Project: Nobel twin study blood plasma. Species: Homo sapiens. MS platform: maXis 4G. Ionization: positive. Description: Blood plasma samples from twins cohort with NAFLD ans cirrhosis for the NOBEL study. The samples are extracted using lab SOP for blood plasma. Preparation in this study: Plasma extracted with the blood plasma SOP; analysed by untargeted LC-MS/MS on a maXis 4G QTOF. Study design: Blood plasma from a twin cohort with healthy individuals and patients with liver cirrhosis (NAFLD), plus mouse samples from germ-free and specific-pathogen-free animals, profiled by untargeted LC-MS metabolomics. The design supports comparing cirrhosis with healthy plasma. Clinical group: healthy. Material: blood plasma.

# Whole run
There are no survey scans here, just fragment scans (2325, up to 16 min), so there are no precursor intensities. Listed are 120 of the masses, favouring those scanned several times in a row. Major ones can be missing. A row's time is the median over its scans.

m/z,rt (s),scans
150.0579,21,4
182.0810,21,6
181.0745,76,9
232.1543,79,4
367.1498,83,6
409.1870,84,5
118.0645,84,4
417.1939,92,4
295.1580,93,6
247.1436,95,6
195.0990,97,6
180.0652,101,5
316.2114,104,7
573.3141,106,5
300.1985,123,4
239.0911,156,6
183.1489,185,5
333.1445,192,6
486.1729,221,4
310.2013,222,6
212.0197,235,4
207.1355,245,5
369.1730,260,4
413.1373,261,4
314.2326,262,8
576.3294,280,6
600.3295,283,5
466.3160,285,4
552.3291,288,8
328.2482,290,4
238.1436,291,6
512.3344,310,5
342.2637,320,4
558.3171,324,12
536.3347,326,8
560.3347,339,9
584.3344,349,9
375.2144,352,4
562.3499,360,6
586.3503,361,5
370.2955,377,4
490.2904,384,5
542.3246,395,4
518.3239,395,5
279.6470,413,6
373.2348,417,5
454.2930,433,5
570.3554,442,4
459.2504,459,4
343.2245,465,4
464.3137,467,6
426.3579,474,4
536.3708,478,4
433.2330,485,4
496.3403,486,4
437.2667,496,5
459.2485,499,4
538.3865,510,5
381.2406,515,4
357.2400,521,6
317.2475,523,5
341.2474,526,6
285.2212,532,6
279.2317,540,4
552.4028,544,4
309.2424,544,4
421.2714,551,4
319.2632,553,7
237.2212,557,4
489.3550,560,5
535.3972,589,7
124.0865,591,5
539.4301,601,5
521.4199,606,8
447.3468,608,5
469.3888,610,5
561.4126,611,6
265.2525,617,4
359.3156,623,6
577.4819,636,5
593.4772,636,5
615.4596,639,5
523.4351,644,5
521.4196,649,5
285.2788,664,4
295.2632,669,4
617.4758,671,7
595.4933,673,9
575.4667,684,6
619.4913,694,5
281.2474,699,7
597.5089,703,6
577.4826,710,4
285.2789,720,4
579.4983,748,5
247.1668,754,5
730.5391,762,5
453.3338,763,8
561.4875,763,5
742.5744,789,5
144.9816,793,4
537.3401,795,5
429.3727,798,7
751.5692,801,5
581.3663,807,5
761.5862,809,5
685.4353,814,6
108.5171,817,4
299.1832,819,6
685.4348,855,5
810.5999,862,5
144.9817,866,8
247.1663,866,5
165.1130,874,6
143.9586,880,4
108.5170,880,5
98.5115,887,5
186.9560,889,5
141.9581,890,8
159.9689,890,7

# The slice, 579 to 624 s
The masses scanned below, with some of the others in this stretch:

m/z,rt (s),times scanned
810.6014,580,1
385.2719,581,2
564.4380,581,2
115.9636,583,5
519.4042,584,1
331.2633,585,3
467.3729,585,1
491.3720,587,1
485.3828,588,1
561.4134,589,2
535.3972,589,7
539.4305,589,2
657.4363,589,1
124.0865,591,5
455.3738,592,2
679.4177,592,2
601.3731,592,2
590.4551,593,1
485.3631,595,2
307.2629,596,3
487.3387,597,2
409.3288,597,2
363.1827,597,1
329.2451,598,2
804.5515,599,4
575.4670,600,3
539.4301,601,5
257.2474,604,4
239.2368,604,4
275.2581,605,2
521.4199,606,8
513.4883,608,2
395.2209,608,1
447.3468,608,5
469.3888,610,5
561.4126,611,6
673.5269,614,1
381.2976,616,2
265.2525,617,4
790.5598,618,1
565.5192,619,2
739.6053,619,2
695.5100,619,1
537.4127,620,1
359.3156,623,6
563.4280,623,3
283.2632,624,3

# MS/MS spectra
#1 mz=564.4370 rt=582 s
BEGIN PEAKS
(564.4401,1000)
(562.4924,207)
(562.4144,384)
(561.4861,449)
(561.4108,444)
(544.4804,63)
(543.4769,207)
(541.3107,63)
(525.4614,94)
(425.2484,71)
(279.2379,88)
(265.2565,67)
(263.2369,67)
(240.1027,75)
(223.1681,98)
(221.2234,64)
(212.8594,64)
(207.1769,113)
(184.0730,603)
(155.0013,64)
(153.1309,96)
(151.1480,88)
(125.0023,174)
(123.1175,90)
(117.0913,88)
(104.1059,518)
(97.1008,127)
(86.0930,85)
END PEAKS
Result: Low-mass fragments fit 151.1480 C11H19+, 97.1008 C7H13+.

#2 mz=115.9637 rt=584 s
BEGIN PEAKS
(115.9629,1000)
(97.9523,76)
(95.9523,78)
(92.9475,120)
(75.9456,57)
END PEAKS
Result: Likely inorganic or metal-containing ion.

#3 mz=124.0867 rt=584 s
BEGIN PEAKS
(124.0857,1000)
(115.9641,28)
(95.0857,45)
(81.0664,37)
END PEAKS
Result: Likely formula C6H9N3 ([M+H]+, ion C6H10N3+).

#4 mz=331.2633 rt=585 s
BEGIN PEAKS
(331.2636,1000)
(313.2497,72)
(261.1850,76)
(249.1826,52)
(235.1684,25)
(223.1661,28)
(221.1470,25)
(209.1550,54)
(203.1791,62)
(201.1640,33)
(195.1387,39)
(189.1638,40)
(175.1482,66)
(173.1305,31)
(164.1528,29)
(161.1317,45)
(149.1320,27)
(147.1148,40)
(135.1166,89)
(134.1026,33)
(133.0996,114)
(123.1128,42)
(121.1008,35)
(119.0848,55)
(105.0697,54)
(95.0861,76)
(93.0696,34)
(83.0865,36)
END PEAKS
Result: The ion is C22H35O2+.

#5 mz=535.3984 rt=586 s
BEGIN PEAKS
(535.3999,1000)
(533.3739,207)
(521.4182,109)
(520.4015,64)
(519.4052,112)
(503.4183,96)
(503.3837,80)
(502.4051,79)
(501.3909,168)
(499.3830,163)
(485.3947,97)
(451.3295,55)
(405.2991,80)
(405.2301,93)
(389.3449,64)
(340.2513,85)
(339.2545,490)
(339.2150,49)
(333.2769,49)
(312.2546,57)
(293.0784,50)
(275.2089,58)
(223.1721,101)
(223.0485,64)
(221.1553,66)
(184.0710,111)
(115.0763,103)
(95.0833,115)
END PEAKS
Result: Best ion formula, uncertain: C32H55O6+. This scan alone may not settle the call.

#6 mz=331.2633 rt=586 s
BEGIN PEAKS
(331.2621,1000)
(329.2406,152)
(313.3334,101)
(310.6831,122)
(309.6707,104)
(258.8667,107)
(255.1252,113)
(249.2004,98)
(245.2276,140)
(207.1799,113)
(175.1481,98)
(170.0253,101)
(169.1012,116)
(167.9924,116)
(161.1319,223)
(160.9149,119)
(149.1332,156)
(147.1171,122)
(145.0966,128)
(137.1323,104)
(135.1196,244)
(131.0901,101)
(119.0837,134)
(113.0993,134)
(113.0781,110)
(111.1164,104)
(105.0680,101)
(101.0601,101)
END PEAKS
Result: Best ion formula, uncertain: C22H35O2+. Much of the strong signal is not assigned to this ion.

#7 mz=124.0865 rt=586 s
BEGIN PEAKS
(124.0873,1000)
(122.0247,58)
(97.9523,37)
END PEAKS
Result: Best ion formula, uncertain: C6H10N3+. This scan alone may not settle the call.

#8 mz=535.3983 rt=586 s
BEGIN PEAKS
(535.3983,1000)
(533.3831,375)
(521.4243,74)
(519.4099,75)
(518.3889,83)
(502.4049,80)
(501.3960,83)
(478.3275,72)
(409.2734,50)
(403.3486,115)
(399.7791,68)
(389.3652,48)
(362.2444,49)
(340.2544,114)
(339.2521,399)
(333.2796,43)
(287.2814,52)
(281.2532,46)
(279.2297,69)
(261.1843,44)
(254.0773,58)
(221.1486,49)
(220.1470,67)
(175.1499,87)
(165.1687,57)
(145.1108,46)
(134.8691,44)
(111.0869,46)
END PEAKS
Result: Best ion formula, uncertain: C32H55O6+. This scan alone may not settle the call.

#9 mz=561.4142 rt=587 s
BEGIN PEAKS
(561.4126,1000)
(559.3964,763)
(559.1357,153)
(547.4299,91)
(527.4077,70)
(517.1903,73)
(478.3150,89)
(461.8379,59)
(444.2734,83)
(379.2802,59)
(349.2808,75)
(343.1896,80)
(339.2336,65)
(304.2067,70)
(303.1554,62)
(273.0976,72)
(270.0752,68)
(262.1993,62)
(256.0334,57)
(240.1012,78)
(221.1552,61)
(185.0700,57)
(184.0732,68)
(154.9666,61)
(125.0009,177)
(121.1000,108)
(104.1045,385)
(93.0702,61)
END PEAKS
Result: Best ion formula, uncertain: C32H58NaO6+. Another ion of the same compound would help confirm this.

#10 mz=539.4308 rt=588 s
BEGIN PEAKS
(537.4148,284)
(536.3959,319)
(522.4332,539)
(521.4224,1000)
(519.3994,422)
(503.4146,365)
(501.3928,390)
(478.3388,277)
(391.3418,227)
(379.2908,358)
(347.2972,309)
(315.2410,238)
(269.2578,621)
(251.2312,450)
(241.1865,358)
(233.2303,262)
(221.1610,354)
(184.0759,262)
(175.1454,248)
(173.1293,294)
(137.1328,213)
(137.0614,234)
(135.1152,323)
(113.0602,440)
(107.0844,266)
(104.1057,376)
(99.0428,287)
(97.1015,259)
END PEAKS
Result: Best ion formula, uncertain: C32H59O6+. This scan alone may not settle the call. Much of the strong signal is not assigned to this ion.

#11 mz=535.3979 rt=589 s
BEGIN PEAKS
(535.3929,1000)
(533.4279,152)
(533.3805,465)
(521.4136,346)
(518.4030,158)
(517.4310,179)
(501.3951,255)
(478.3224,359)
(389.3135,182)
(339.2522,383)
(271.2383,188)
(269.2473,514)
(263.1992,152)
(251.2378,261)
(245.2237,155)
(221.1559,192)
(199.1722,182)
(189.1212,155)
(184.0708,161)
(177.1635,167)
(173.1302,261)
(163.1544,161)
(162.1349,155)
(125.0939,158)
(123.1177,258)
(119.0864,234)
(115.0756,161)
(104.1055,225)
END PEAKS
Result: Low-mass fragments fit 163.1544 C6H19N4O+.

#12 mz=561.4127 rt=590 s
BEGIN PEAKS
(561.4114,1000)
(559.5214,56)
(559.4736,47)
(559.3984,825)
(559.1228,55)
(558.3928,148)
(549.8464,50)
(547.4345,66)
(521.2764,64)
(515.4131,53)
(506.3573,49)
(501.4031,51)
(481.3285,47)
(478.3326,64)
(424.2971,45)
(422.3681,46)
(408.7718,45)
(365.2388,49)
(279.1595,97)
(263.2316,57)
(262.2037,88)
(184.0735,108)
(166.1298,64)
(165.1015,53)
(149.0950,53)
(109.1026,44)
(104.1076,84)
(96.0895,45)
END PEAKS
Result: Best ion formula, uncertain: C32H58NaO6+. Another ion of the same compound would help confirm this.

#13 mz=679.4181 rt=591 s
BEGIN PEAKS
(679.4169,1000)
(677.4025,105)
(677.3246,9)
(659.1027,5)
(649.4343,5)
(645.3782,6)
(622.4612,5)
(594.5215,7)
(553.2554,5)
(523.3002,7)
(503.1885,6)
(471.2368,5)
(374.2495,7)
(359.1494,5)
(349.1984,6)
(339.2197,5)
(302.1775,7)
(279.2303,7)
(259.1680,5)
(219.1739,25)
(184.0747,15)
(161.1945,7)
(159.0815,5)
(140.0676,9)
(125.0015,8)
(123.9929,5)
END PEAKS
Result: Best ion formula, uncertain: C39H60NaO8+. This scan alone may not settle the call.

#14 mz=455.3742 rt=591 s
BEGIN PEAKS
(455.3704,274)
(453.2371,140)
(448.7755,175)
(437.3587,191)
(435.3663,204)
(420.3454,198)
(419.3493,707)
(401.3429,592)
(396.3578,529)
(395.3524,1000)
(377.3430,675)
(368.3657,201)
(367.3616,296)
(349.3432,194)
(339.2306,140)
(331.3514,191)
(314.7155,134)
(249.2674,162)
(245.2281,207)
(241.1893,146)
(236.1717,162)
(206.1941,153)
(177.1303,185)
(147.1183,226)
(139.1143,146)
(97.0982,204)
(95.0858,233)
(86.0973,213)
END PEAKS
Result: Losses from the precursor: HF to 435.3663, C2H4O2 to 395.3524.

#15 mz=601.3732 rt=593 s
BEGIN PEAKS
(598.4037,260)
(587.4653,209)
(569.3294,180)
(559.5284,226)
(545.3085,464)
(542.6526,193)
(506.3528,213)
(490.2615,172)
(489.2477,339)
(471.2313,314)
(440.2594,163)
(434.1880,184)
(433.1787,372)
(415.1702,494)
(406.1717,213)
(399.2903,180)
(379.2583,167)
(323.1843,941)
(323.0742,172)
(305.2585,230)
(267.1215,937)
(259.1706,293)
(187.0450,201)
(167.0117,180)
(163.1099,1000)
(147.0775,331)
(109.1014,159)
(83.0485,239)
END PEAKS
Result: Best ion formula, uncertain: C35H53O8+. Much of the strong signal is not assigned to this ion.

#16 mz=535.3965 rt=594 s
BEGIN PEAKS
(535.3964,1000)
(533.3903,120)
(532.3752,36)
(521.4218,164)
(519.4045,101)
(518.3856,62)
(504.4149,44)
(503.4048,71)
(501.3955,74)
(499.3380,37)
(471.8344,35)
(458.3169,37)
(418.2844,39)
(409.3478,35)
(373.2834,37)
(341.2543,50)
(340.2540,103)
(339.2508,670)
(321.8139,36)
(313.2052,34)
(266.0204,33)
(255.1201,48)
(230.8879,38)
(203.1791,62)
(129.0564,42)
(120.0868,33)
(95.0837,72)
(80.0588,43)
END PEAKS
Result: Best ion formula, uncertain: C30H56NaO6+. This scan alone may not settle the call.
Assigned peaks: 339.2508: C20H35O4+ (C10H21NaO2 lost) | 255.1201: C11H20NaO5+ | 203.1791: C15H23+

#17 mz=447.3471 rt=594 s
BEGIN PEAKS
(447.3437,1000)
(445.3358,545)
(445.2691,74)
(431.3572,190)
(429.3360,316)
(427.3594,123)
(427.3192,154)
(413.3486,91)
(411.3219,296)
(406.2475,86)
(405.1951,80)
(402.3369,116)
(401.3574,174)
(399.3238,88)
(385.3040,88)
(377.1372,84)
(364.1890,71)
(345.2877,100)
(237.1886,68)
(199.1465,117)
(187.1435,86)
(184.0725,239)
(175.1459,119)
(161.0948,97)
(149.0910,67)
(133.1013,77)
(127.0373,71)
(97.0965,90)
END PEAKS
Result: Losses from the precursor: H2O to 429.3360. Low-mass fragments fit 149.0910 C5H13N2O3+.

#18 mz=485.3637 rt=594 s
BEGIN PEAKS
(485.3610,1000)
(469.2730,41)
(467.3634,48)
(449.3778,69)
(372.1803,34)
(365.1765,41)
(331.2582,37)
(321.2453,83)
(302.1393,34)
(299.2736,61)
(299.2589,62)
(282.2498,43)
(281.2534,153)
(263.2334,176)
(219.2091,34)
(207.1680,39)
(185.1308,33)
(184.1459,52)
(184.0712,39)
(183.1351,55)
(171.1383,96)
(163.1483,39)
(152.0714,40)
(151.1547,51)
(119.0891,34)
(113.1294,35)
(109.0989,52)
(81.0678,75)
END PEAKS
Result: Best ion formula, uncertain: C31H49O4+. This scan alone may not settle the call.

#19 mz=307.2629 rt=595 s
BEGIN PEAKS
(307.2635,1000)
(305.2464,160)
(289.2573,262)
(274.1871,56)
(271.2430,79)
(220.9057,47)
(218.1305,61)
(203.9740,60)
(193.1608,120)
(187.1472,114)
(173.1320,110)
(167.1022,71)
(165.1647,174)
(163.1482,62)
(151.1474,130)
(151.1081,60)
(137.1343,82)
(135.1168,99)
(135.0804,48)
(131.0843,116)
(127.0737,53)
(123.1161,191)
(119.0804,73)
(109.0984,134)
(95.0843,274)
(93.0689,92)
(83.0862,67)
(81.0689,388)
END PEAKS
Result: The ion is C20H35O2+.

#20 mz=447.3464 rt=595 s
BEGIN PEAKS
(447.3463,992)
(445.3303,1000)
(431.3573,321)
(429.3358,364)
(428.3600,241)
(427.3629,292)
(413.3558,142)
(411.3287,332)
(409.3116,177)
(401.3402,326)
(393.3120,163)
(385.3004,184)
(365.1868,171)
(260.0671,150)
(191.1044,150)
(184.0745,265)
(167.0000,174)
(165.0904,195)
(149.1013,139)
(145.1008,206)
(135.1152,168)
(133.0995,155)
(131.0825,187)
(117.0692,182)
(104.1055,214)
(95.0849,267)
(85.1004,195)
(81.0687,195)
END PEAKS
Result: The ion is C28H47O4+.

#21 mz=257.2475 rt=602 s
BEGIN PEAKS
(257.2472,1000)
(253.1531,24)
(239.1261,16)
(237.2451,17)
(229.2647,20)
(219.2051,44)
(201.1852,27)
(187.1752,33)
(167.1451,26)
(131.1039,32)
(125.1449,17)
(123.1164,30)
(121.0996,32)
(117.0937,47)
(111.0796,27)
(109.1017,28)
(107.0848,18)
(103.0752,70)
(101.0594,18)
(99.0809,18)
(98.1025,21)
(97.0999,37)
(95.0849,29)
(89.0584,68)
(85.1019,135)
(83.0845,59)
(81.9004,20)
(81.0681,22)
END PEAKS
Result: The ion is C16H33O2+.
Assigned peaks: 257.2472: C16H33O2+ (precursor) | 201.1852: C12H25O2+ (C4H8 lost) | 123.1164: C9H15+ | 111.0796: C7H11O+ | 109.1017: C8H13+ | 107.0848: C8H11+ | 103.0752: C5H11O2+ (C11H22 lost) | 101.0594: C5H9O2+ (C11H24 lost) | 99.0809: C6H11O+ (C10H22O lost) | 97.0999: C7H13+ (C9H20O2 lost) | 95.0849: C7H11+ | 85.1019: C6H13+ (C10H20O2 lost) | 83.0845: C6H11+ (C10H22O2 lost)
Ranked candidates for C16H32O2 [M+H]+: 0.25 Methyl pentadecanoate, CCCCCCCCCCCCCCC(=O)OC | 0.05 10,13-dimethyltetradecanoic acid, CC(C)CCC(C)CCCCCCCCC(=O)O | 0.03 Palmitic acid, CCCCCCCCCCCCCCCC(=O)O | 0.67 something else

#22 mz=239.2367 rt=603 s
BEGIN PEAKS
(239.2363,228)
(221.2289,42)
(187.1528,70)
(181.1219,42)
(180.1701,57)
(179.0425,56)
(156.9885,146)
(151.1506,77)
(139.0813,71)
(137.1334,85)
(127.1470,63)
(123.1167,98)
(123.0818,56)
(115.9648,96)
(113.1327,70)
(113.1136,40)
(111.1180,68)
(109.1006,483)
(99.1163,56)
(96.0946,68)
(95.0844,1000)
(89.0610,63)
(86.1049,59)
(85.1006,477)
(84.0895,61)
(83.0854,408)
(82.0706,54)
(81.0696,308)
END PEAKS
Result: The ion is C16H31O+.
Assigned peaks: 239.2363: C16H31O+ (precursor) | 127.1470: C9H19+ (C7H12O lost) | 123.1167: C9H15+ (C7H16O lost) | 113.1327: C8H17+ (C8H14O lost) | 109.1006: C8H13+ (C8H18O lost) | 99.1163: C7H15+ (C9H16O lost) | 95.0844: C7H11+ (C9H20O lost) | 85.1006: C6H13+ (C10H18O lost) | 83.0854: C6H11+ (C10H20O lost) | 81.0696: C6H9+ (C10H22O lost)

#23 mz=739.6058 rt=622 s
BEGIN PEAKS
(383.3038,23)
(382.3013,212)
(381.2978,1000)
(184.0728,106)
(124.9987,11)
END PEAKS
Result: The ion is C42H84NaO8+.
Assigned peaks: 381.2978: C23H41O4+

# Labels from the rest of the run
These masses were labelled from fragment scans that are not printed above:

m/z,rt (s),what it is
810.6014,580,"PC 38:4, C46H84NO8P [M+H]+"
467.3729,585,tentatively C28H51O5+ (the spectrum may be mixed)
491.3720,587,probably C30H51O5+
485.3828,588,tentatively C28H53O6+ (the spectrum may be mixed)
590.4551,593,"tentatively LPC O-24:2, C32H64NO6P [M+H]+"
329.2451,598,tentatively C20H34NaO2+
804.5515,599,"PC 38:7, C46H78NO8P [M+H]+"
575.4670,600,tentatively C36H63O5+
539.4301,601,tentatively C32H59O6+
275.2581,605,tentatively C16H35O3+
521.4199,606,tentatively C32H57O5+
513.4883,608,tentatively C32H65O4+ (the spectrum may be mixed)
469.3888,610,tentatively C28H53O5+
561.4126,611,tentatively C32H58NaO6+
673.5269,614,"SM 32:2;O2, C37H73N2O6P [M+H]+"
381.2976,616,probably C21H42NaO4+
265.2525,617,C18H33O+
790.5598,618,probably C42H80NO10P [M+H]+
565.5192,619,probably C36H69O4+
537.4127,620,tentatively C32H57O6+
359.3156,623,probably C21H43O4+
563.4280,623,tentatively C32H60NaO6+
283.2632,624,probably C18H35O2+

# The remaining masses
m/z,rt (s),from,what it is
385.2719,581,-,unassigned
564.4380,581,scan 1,unassigned
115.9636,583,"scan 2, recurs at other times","probably an inorganic or metal-containing ion (perhaps background, or a peak's tail)"
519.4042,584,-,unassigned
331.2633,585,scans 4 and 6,probably C22H35O2+
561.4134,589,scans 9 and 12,tentatively C32H58NaO6+
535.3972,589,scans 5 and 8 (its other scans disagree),tentatively C32H55O6+
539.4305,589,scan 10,tentatively C32H59O6+ (the spectrum may be mixed)
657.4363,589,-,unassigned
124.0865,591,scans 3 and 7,probably C6H9N3 [M+H]+
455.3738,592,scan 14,unassigned
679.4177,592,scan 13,tentatively C39H60NaO8+
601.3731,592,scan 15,tentatively C35H53O8+ (the spectrum may be mixed)
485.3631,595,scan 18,tentatively C31H49O4+
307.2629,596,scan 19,probably C20H35O2+
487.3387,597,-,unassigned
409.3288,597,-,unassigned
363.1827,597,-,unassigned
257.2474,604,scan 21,C16H33O2+
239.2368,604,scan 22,C16H31O+
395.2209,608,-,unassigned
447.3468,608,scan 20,probably C28H47O4+
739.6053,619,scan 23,C42H84NaO8+
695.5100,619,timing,probably [M+Na]+ of the molecule that gives 673.5269 (SM 32:2;O2)

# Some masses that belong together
- At 614 s, 2 masses probably come from one molecule, SM 32:2;O2 (C37H73N2O6P): 673.5269 [M+H]+ and 695.5100 [M+Na]+.